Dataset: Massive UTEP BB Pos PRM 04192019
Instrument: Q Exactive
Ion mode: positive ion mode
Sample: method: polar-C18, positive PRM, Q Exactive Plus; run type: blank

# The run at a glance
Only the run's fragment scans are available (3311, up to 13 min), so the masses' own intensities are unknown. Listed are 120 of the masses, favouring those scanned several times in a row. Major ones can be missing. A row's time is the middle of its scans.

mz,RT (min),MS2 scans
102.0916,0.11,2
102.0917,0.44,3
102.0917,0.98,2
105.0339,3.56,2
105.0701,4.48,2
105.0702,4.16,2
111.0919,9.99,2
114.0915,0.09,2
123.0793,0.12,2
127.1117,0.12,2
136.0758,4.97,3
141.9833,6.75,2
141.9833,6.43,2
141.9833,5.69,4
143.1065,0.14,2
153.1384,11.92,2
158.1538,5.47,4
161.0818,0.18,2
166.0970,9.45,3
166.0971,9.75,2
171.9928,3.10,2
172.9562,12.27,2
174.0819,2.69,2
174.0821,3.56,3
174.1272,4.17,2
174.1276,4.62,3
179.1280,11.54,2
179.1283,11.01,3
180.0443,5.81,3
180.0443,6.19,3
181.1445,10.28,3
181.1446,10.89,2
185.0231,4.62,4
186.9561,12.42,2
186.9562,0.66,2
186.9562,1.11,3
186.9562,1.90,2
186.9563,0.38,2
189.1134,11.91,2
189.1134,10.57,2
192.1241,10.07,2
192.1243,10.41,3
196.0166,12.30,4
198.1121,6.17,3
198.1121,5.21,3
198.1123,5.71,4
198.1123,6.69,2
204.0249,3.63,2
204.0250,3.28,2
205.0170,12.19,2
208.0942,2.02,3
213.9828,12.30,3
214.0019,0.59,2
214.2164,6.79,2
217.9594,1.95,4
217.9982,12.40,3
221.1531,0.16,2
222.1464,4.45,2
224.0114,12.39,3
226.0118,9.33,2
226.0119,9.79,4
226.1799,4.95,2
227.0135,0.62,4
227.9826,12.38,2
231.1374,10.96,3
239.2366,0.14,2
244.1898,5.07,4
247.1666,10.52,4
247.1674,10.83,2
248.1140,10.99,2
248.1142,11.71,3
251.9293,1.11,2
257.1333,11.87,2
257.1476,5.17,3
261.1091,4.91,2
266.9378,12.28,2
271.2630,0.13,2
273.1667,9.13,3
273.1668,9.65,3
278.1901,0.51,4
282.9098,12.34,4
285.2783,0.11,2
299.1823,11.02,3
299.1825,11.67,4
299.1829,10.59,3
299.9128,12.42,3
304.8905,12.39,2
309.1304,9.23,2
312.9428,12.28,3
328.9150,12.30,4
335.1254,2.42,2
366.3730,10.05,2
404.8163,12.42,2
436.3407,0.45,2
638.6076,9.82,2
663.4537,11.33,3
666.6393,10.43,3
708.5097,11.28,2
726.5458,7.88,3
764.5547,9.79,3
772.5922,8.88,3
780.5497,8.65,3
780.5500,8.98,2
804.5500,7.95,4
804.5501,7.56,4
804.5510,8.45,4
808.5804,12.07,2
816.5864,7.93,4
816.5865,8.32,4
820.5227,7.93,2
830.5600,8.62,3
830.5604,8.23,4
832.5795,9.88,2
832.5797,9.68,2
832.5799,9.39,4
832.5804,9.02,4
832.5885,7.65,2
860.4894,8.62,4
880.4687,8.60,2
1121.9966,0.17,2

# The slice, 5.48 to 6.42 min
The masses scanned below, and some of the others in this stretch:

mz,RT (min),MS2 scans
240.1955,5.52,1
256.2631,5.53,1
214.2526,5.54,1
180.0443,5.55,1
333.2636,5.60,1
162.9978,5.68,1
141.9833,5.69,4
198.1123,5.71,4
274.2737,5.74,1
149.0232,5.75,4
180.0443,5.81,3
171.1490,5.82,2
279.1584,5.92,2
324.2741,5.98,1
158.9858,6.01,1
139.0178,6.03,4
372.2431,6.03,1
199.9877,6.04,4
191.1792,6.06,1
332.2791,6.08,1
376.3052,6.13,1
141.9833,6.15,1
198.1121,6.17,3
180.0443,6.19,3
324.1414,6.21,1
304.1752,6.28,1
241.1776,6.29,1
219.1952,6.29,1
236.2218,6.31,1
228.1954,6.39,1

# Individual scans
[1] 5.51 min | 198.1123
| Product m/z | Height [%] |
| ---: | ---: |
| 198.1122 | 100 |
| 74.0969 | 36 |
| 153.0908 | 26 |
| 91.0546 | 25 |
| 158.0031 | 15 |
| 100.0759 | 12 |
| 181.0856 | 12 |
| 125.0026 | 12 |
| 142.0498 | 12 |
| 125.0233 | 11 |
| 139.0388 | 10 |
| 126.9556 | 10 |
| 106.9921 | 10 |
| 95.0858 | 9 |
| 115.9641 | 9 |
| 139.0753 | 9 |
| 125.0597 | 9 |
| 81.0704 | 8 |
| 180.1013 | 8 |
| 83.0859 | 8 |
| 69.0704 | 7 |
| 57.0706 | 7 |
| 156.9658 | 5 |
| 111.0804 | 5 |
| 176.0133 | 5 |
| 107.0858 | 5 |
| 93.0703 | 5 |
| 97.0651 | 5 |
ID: Composition C10H16NO3+; not identified further. (p = 1.00).
Assigned peaks:
- 198.1122: C10H16NO3+ (precursor)
- 181.0856: C10H13O3+ (NH3 lost)
- 180.1013: C10H14NO2+ (H2O lost)
- 153.0908: C9H13O2+ (CH3NO lost)
- 142.0498: C6H8NO3+ (C4H8 lost)
- 139.0753: C8H11O2+ (C2H5NO lost)
- 139.0388: C7H7O3+ (C3H9N lost)
- 125.0597: C7H9O2+ (C3H7NO lost)
- 125.0233: C6H5O3+ (C4H11N lost)
- 111.0804: C7H11O+ (C3H5NO2 lost)
- 107.0858: C8H11+ (C2H5NO3 lost)
- 100.0759: C5H10NO+ (C5H6O2 lost)
- 97.0651: C6H9O+ (C4H7NO2 lost)
- 95.0858: C7H11+ (C3H5NO3 lost)
- 93.0703: C7H9+ (C3H7NO3 lost)
- 91.0546: C7H7+ (C3H9NO3 lost)
- 83.0859: C6H11+ (C4H5NO3 lost)
- 81.0704: C6H9+ (C4H7NO3 lost)
- 74.0969: C4H12N+ (C6H4O3 lost)
- 69.0704: C5H9+ (C5H7NO3 lost)
- 57.0706: C4H9+ (C6H7NO3 lost)

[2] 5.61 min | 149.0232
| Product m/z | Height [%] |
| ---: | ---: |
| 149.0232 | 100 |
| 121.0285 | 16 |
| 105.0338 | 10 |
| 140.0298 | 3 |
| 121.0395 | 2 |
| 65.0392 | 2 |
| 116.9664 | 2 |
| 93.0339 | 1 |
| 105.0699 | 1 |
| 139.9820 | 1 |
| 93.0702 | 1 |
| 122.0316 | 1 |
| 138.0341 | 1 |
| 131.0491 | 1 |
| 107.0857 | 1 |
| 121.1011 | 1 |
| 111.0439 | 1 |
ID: Composition C8H5O3+; not identified further. (p = 0.99).
Assigned peaks:
- 149.0232: C8H5O3+ (precursor)
- 121.0285: C7H5O2+ (CO lost)
- 105.0338: C7H5O+ (CO2 lost)
- 93.0339: C6H5O+ (C2O2 lost)
- 65.0392: C5H5+ (C3O3 lost)

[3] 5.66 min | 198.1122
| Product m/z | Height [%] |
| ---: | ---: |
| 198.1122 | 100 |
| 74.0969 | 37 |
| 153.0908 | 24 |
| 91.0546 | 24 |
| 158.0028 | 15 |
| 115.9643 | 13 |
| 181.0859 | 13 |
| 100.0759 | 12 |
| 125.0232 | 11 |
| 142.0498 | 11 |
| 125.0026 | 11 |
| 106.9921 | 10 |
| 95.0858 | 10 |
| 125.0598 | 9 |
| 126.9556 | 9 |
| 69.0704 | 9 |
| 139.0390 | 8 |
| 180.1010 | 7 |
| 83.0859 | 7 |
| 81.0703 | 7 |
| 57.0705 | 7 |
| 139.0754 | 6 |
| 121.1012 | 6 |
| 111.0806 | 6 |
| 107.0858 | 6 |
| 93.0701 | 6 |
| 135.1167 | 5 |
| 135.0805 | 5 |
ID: Composition C10H16NO3+; not identified further. (p = 1.00).
Assigned peaks:
- 198.1122: C10H16NO3+ (precursor)
- 181.0859: C10H13O3+ (NH3 lost)
- 153.0908: C9H13O2+ (CH3NO lost)
- 142.0498: C6H8NO3+ (C4H8 lost)
- 139.0754: C8H11O2+ (C2H5NO lost)
- 139.0390: C7H7O3+ (C3H9N lost)
- 135.0805: C9H11O+ (CH5NO2 lost)
- 125.0598: C7H9O2+ (C3H7NO lost)
- 125.0232: C6H5O3+ (C4H11N lost)
- 121.1012: C9H13+ (CH3NO3 lost)
- 111.0806: C7H11O+ (C3H5NO2 lost)
- 107.0858: C8H11+ (C2H5NO3 lost)
- 100.0759: C5H10NO+ (C5H6O2 lost)
- 95.0858: C7H11+ (C3H5NO3 lost)
- 93.0701: C7H9+ (C3H7NO3 lost)
- 91.0546: C7H7+ (C3H9NO3 lost)
- 83.0859: C6H11+ (C4H5NO3 lost)
- 81.0703: C6H9+ (C4H7NO3 lost)
- 74.0969: C4H12N+ (C6H4O3 lost)
- 69.0704: C5H9+ (C5H7NO3 lost)
- 57.0705: C4H9+ (C6H7NO3 lost)

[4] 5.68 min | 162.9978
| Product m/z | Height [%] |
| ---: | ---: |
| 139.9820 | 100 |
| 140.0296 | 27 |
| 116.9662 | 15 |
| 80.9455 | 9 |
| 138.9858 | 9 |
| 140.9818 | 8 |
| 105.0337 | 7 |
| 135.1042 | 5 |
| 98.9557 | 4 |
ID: Reads as inorganic or metal-containing ion. (p = 0.80)

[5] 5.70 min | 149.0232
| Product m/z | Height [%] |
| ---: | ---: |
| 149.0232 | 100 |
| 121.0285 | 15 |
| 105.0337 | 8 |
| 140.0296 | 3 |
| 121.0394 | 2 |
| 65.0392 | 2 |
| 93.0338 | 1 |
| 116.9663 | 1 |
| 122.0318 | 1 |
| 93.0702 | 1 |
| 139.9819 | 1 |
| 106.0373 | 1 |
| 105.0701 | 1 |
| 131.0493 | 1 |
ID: Composition C8H5O3+; not identified further. (p = 0.99).
Assigned peaks:
- 149.0232: C8H5O3+ (precursor)
- 121.0285: C7H5O2+ (CO lost)
- 105.0337: C7H5O+ (CO2 lost)
- 93.0338: C6H5O+ (C2O2 lost)
- 65.0392: C5H5+ (C3O3 lost)

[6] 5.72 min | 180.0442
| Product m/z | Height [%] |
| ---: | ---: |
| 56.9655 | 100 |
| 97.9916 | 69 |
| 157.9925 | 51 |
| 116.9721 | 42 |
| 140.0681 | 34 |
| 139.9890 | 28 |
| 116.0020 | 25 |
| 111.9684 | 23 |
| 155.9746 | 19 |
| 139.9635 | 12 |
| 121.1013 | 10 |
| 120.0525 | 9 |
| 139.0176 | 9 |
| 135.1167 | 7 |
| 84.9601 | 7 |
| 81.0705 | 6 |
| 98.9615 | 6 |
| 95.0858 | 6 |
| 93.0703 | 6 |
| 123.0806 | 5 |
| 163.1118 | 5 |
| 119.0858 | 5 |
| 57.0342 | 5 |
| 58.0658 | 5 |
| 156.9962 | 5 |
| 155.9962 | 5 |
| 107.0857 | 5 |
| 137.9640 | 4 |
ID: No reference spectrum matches. No confident formula. By mass alone: 57.0342 C3H5O+.

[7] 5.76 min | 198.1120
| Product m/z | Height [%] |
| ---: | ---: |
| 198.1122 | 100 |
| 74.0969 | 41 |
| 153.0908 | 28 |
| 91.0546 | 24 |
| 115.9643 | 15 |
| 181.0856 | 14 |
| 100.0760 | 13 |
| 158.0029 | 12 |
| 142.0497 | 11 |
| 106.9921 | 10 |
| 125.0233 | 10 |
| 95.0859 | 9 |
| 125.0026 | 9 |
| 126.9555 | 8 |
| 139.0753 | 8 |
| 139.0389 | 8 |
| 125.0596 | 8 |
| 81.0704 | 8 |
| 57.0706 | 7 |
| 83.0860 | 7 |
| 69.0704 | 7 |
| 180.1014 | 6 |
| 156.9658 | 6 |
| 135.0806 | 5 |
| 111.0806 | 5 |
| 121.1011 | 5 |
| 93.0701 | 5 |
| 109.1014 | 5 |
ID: Composition C10H16NO3+; not identified further. (p = 1.00).
Assigned peaks:
- 198.1122: C10H16NO3+ (precursor)
- 181.0856: C10H13O3+ (NH3 lost)
- 180.1014: C10H14NO2+ (H2O lost)
- 153.0908: C9H13O2+ (CH3NO lost)
- 142.0497: C6H8NO3+ (C4H8 lost)
- 139.0753: C8H11O2+ (C2H5NO lost)
- 139.0389: C7H7O3+ (C3H9N lost)
- 135.0806: C9H11O+ (CH5NO2 lost)
- 125.0596: C7H9O2+ (C3H7NO lost)
- 125.0233: C6H5O3+ (C4H11N lost)
- 121.1011: C9H13+ (CH3NO3 lost)
- 111.0806: C7H11O+ (C3H5NO2 lost)
- 109.1014: C8H13+ (C2H3NO3 lost)
- 100.0760: C5H10NO+ (C5H6O2 lost)
- 95.0859: C7H11+ (C3H5NO3 lost)
- 93.0701: C7H9+ (C3H7NO3 lost)
- 91.0546: C7H7+ (C3H9NO3 lost)
- 83.0860: C6H11+ (C4H5NO3 lost)
- 81.0704: C6H9+ (C4H7NO3 lost)
- 74.0969: C4H12N+ (C6H4O3 lost)
- 69.0704: C5H9+ (C5H7NO3 lost)
- 57.0706: C4H9+ (C6H7NO3 lost)

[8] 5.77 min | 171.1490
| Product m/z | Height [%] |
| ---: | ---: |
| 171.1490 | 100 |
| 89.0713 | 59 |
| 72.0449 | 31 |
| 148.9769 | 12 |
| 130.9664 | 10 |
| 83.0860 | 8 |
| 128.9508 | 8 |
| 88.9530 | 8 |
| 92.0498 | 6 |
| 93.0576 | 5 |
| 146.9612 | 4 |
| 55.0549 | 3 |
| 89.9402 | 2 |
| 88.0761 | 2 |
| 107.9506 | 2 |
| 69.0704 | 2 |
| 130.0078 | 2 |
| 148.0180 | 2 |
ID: Tentatively 3-Cyclohexyl-1,1-dimethylurea, CN(C)C(=O)NC1CCCCC1 (C9H18N2O, [M+H]+). (p = 0.51).
Chance of each structure for C9H18N2O [M+H]+:
- 3-Cyclohexyl-1,1-dimethylurea, CN(C)C(=O)NC1CCCCC1: 0.51
- none of these: 0.49
Assigned peaks:
- 171.1490: C9H19N2O+ (precursor)
- 92.0498: C6H6N+
- 89.0713: C3H9N2O+ (C6H10 lost)
- 83.0860: C6H11+ (C3H8N2O lost)
- 72.0449: C3H6NO+ (C6H13N lost)
- 55.0549: C4H7+ (C5H12N2O lost)

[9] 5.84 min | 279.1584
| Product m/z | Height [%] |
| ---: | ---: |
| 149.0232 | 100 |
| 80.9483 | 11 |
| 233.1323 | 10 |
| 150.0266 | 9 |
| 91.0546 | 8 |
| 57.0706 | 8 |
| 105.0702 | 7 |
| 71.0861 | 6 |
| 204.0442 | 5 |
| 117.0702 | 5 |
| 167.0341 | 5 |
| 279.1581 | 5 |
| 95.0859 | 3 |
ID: Ion C16H23O4+, likely [M+H]+ of C16H22O4; structure open. (p = 0.85). Class: Benzene and substituted derivatives.
Chance of each structure for C16H22O4 [M+H]+:
- Octyl hydrogen phthalate, CCCCCCCCOC(=O)c1ccccc1C(=O)O: 0.25
- Diisobutyl phthalate, CC(C)COC(=O)c1ccccc1C(=O)OCC(C)C: 0.07
- MEHP, CCCCC(CC)COC(=O)c1ccccc1C(=O)O: 0.05
- none of these: 0.63
Assigned peaks:
- 279.1581: C16H23O4+ (precursor)
- 167.0341: C8H7O4+ (C8H16 lost)
- 149.0232: C8H5O3+ (C8H18O lost)
- 117.0702: C9H9+ (C7H14O4 lost)
- 105.0702: C8H9+ (C8H14O4 lost)
- 91.0546: C7H7+ (C9H16O4 lost)
- 71.0861: C5H11+
- 57.0706: C4H9+

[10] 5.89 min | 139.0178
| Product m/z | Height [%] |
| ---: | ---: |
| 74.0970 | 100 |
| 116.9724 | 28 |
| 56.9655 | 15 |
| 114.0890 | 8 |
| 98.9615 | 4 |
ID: Reads as inorganic or metal-containing ion. A better scan would help confirm this. (p = 0.76)

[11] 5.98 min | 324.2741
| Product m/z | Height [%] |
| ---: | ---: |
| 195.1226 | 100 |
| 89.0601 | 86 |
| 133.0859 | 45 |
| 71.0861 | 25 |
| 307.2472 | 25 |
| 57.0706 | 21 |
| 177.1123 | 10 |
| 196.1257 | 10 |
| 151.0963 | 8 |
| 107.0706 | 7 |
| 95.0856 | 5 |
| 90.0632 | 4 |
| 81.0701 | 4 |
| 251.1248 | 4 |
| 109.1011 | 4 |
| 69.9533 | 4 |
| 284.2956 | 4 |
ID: Tentatively CCCCCCCCOCCOCCOCCOCCO (C16H34O5, [M+NH4]+). (p = 0.64).
Chance of each structure for C16H34O5 [M+NH4]+:
- CCCCCCCCOCCOCCOCCOCCO: 0.64
- none of these: 0.36
Assigned peaks:
- 307.2472: C16H35O5+ (NH3 lost)
- 195.1226: C8H19O5+ (C8H19N lost)
- 177.1123: C8H17O4+
- 151.0963: C6H15O4+ (C10H23NO lost)
- 133.0859: C6H13O3+
- 107.0706: C4H11O3+
- 95.0856: C7H11+
- 89.0601: C4H9O2+
- 81.0701: C6H9+
- 71.0861: C5H11+
- 57.0706: C4H9+

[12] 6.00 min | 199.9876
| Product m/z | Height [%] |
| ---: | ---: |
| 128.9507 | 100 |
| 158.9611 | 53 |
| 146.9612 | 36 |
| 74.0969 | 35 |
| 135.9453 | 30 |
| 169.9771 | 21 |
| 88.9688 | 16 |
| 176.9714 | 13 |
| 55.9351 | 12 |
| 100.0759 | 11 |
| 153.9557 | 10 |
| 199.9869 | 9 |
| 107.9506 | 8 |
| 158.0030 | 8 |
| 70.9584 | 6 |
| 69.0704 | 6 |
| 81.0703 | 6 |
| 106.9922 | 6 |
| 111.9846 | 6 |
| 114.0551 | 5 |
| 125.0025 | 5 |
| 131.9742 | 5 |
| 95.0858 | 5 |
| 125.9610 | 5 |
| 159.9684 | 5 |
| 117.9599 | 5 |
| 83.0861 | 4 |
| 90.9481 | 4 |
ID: Probably not a sample metabolite as such: iron adduct ion, FeC5H8N2O3+. (p = 0.93)

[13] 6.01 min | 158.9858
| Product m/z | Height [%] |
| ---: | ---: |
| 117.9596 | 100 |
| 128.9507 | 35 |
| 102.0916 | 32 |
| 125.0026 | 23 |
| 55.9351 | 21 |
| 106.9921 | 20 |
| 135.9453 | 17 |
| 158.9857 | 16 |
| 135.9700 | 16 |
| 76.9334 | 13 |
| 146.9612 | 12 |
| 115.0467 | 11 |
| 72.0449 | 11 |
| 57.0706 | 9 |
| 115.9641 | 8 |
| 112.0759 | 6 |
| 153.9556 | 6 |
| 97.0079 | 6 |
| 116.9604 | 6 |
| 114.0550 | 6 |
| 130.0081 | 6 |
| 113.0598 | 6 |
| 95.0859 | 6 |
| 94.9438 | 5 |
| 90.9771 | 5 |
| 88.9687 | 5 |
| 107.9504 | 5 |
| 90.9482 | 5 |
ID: Reads as inorganic or metal-containing ion. (p = 0.80)

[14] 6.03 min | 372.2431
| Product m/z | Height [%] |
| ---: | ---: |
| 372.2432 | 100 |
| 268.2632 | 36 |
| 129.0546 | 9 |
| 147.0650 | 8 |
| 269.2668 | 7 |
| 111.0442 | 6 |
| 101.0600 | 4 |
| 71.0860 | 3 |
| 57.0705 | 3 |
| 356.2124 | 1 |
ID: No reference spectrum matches. No confident formula. By mass alone: 71.0860 C5H11+, 57.0705 C4H9+.

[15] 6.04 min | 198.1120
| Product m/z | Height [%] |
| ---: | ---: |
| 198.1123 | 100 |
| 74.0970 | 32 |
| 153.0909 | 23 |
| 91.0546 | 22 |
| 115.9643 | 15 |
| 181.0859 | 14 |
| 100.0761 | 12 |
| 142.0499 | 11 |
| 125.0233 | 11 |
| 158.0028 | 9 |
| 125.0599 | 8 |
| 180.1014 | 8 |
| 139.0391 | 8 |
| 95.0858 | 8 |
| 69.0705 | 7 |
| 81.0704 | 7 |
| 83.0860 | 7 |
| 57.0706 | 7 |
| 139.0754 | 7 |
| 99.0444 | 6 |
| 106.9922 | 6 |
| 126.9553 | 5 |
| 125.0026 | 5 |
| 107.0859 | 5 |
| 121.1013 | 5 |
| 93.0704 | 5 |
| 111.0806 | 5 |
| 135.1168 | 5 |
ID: Composition C10H16NO3+; not identified further. (p = 1.00).
Assigned peaks:
- 198.1123: C10H16NO3+ (precursor)
- 181.0859: C10H13O3+ (NH3 lost)
- 180.1014: C10H14NO2+ (H2O lost)
- 153.0909: C9H13O2+ (CH3NO lost)
- 142.0499: C6H8NO3+ (C4H8 lost)
- 139.0754: C8H11O2+ (C2H5NO lost)
- 139.0391: C7H7O3+ (C3H9N lost)
- 125.0599: C7H9O2+ (C3H7NO lost)
- 125.0233: C6H5O3+ (C4H11N lost)
- 121.1013: C9H13+ (CH3NO3 lost)
- 111.0806: C7H11O+ (C3H5NO2 lost)
- 107.0859: C8H11+ (C2H5NO3 lost)
- 100.0761: C5H10NO+ (C5H6O2 lost)
- 99.0444: C5H7O2+ (C5H9NO lost)
- 95.0858: C7H11+ (C3H5NO3 lost)
- 93.0704: C7H9+ (C3H7NO3 lost)
- 91.0546: C7H7+ (C3H9NO3 lost)
- 83.0860: C6H11+ (C4H5NO3 lost)
- 81.0704: C6H9+ (C4H7NO3 lost)
- 74.0970: C4H12N+ (C6H4O3 lost)
- 69.0705: C5H9+ (C5H7NO3 lost)
- 57.0706: C4H9+ (C6H7NO3 lost)

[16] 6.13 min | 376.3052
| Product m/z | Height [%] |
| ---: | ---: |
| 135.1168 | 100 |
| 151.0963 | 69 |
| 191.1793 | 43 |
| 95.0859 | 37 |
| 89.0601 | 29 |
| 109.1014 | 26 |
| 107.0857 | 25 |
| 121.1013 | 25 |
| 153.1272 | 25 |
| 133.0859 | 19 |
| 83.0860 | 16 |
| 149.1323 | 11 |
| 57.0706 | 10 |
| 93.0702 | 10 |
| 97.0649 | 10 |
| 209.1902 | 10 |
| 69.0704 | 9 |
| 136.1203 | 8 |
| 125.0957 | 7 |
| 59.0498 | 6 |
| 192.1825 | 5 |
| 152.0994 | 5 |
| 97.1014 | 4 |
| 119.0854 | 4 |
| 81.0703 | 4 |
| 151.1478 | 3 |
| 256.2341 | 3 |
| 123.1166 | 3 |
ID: Ion C20H42NO5+, likely [M+NH4]+ of C20H38O5; structure open. (p = 0.89).
Assigned peaks:
- 191.1793: C14H23+
- 153.1272: C10H17O+
- 151.0963: C6H15O4+
- 149.1323: C11H17+
- 135.1168: C10H15+
- 125.0957: C8H13O+
- 121.1013: C9H13+
- 119.0854: C9H11+
- 109.1014: C8H13+
- 107.0857: C8H11+
- 97.1014: C7H13+
- 97.0649: C6H9O+
- 95.0859: C7H11+
- 93.0702: C7H9+
- 83.0860: C6H11+
- 69.0704: C5H9+
- 59.0498: C3H7O+
- 57.0706: C4H9+

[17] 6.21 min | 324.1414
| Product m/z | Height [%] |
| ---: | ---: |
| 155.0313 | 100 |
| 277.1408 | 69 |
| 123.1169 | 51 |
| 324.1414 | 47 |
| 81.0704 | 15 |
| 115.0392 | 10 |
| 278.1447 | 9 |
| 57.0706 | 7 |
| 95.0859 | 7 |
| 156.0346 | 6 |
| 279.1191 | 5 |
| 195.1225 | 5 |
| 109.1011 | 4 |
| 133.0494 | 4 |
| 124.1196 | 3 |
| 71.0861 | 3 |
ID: Ion C14H23NNaO6+, likely [M+Na]+ of C14H23NO6; structure open. (p = 0.95).
Assigned peaks:
- 324.1414: C14H23NNaO6+ (precursor)
- 279.1191: C13H20NaO5+ (CH3NO lost)
- 195.1225: C8H19O5+ (C6H4NNaO lost)
- 155.0313: C5H8NaO4+ (C9H15NO2 lost)
- 123.1169: C9H15+
- 115.0392: C5H7O3+
- 109.1011: C8H13+
- 95.0859: C7H11+
- 81.0704: C6H9+
- 57.0706: C4H9+

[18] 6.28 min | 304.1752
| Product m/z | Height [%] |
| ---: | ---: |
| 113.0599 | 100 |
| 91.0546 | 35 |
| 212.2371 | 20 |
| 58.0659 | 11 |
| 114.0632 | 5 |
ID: [M+NH4]+ of C14H22O6, probably C=C(C)C(=O)OCCOCCOCCOC(=O)C(=C)C. (p = 0.75).
Chance of each structure for C14H22O6 [M+NH4]+:
- C=C(C)C(=O)OCCOCCOCCOC(=O)C(=C)C: 0.75
- none of these: 0.25
Assigned peaks:
- 113.0599: C6H9O2+ (*CCOC(=O)C(=C)C)
- 91.0546: C7H7+

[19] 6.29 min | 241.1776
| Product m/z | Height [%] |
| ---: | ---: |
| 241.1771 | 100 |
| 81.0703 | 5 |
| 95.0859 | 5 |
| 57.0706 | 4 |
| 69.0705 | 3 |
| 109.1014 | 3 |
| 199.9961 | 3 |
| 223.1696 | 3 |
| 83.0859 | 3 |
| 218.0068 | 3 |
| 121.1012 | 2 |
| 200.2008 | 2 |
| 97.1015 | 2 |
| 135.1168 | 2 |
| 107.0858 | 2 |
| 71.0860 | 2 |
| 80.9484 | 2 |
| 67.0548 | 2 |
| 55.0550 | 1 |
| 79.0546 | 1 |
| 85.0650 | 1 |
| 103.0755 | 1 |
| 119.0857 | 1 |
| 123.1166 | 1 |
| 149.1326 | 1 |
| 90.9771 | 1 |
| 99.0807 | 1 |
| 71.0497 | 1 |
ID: Ion C12H26NaO3+, likely [M+Na]+ of C12H26O3; structure open. This ion alone may not settle the call. (p = 0.92).
Assigned peaks:
- 241.1771: C12H26NaO3+ (precursor)
- 149.1326: C11H17+
- 135.1168: C10H15+
- 123.1166: C9H15+
- 121.1012: C9H13+
- 109.1014: C8H13+
- 107.0858: C8H11+
- 103.0755: C5H11O2+ (C7H15NaO lost)
- 99.0807: C6H11O+
- 97.1015: C7H13+
- 95.0859: C7H11+
- 85.0650: C5H9O+
- 83.0859: C6H11+
- 81.0703: C6H9+
- 79.0546: C6H7+
- 71.0860: C5H11+ (C7H15NaO3 lost)
- 71.0497: C4H7O+
- 69.0705: C5H9+
- 67.0548: C5H7+
- 57.0706: C4H9+ (C8H17NaO3 lost)
- 55.0550: C4H7+

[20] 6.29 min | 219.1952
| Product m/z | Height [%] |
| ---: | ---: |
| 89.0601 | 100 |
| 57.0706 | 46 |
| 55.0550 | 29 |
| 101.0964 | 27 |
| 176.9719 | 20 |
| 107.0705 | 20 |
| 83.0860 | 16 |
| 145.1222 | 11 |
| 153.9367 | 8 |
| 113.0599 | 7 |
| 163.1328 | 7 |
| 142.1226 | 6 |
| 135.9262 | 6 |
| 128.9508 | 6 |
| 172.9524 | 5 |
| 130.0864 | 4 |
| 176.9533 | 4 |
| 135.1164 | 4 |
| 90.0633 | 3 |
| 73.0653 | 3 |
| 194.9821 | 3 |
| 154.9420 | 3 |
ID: Appears at about the same time as scan 19, and together they fit one molecule, C12H26O3, as [M+Na]+ there and [M+H]+ here. That would make the ion C12H27O3+.
Assigned peaks:
- 163.1328: C8H19O3+ (C4H8 lost)
- 145.1222: C8H17O2+ (C4H10O lost)
- 107.0705: C4H11O3+ (C8H16 lost)
- 101.0964: C6H13O+ (C6H14O2 lost)
- 83.0860: C6H11+
- 57.0706: C4H9+ (C8H18O3 lost)
- 55.0550: C4H7+

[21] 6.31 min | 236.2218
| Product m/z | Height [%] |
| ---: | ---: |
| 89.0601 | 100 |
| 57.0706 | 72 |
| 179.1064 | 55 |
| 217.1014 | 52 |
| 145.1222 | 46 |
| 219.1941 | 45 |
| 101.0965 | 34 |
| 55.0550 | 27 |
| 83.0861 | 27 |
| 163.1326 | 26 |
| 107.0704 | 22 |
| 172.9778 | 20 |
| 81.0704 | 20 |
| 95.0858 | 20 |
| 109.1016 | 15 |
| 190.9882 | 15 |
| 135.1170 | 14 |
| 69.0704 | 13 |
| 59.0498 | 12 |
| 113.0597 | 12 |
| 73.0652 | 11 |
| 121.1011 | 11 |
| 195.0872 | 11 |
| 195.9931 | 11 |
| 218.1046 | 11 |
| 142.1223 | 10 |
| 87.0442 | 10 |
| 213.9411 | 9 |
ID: Comes out with scan 19, and the two masses fit one molecule, C12H26O3, as [M+Na]+ there and [M+NH4]+ here. So this ion is probably C12H30NO3+.
Chance of each structure for C12H26O3 [M+NH4]+:
- 1-[2-(2-butoxyethoxy)ethoxy]butane, CCCCOCCOCCOCCCC: 0.39
- none of these: 0.61
Assigned peaks:
- 163.1326: C8H19O3+ (C4H11N lost)
- 121.1011: C9H13+
- 109.1016: C8H13+
- 107.0704: C4H11O3+ (C8H19N lost)
- 101.0965: C6H13O+
- 95.0858: C7H11+
- 87.0442: C4H7O2+
- 83.0861: C6H11+
- 81.0704: C6H9+
- 73.0652: C4H9O+
- 69.0704: C5H9+
- 59.0498: C3H7O+
- 57.0706: C4H9+
- 55.0550: C4H7+

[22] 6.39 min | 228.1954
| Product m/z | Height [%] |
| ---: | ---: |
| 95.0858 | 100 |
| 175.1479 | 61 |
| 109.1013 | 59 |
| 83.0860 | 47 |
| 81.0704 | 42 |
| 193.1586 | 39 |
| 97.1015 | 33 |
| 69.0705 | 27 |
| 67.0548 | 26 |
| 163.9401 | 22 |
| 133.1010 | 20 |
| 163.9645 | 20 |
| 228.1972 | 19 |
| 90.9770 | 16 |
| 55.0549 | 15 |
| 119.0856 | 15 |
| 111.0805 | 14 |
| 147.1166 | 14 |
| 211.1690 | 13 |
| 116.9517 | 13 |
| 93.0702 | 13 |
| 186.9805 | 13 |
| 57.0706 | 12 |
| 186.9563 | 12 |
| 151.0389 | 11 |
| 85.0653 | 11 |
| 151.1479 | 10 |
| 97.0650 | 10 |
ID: Composition C13H26NO2+; not identified further. (p = 1.00).
Assigned peaks:
- 228.1972: C13H26NO2+ (precursor)
- 211.1690: C13H23O2+ (NH3 lost)
- 193.1586: C13H21O+ (H2O + NH3 lost)
- 175.1479: C13H19+ (2 H2O + NH3 lost)
- 151.1479: C11H19+ (C2H7NO2 lost)
- 147.1166: C11H15+
- 133.1010: C10H13+
- 119.0856: C9H11+
- 111.0805: C7H11O+ (C6H15NO lost)
- 109.1013: C8H13+ (C5H13NO2 lost)
- 97.1015: C7H13+ (C6H13NO2 lost)
- 97.0650: C6H9O+ (C7H17NO lost)
- 95.0858: C7H11+ (C6H15NO2 lost)
- 93.0702: C7H9+
- 85.0653: C5H9O+ (C8H17NO lost)
- 83.0860: C6H11+ (C7H15NO2 lost)
- 81.0704: C6H9+ (C7H17NO2 lost)
- 69.0705: C5H9+ (C8H17NO2 lost)
- 67.0548: C5H7+ (C8H19NO2 lost)
- 57.0706: C4H9+ (C9H17NO2 lost)
- 55.0549: C4H7+ (C9H19NO2 lost)

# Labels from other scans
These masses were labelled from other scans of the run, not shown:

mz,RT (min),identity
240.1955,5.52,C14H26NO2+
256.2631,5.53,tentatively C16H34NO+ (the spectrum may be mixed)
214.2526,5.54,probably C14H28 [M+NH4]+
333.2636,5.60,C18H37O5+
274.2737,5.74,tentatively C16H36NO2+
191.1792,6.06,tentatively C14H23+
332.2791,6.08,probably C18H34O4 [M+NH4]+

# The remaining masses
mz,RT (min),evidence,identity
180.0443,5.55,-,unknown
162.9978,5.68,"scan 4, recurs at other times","probably an inorganic or metal-containing ion (perhaps background, or a peak's tail)"
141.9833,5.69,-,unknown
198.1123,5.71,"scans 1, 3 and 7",C10H16NO3+
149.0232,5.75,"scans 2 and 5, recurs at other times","C8H5O3+ (perhaps background, or a peak's tail)"
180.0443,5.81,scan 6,unknown
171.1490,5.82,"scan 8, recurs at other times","tentatively 3-Cyclohexyl-1,1-dimethylurea, C9H18N2O [M+H]+ (perhaps background, or a peak's tail)"
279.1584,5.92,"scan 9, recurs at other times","probably C16H22O4 [M+H]+ (perhaps background, or a peak's tail)"
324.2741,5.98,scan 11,"tentatively CCCCCCCCOCCOCCOCCOCCO, C16H34O5 [M+NH4]+, usually a lab contaminant"
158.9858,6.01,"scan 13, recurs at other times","probably an inorganic or metal-containing ion (perhaps background, or a peak's tail)"
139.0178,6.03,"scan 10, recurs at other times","probably an inorganic or metal-containing ion (perhaps background, or a peak's tail)"
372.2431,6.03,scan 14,unknown
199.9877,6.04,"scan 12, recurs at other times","probably an iron adduct ion (perhaps background, or a peak's tail)"
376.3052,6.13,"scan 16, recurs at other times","probably C20H38O5 [M+NH4]+ (perhaps background, or a peak's tail)"
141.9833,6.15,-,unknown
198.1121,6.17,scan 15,C10H16NO3+
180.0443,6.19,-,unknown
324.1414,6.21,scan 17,probably C14H23NO6 [M+Na]+
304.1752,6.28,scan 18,"likely C=C(C)C(=O)OCCOCCOCCOC(=O)C(=C)C, C14H22O6 [M+NH4]+, usually a lab contaminant"
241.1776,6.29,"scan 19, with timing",probably [M+Na]+ of the molecule that gives 236.2218 (C12H26O3)
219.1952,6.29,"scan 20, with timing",probably [M+H]+ of the molecule that gives 236.2218 (C12H26O3)
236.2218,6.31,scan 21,probably C12H26O3 [M+NH4]+
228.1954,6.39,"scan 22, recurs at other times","C13H26NO2+ (perhaps background, or a peak's tail)"

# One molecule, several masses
- At 6.31 min, 3 masses probably come from one molecule, C12H26O3: 236.2218 [M+NH4]+, 219.1952 [M+H]+ and 241.1776 [M+Na]+.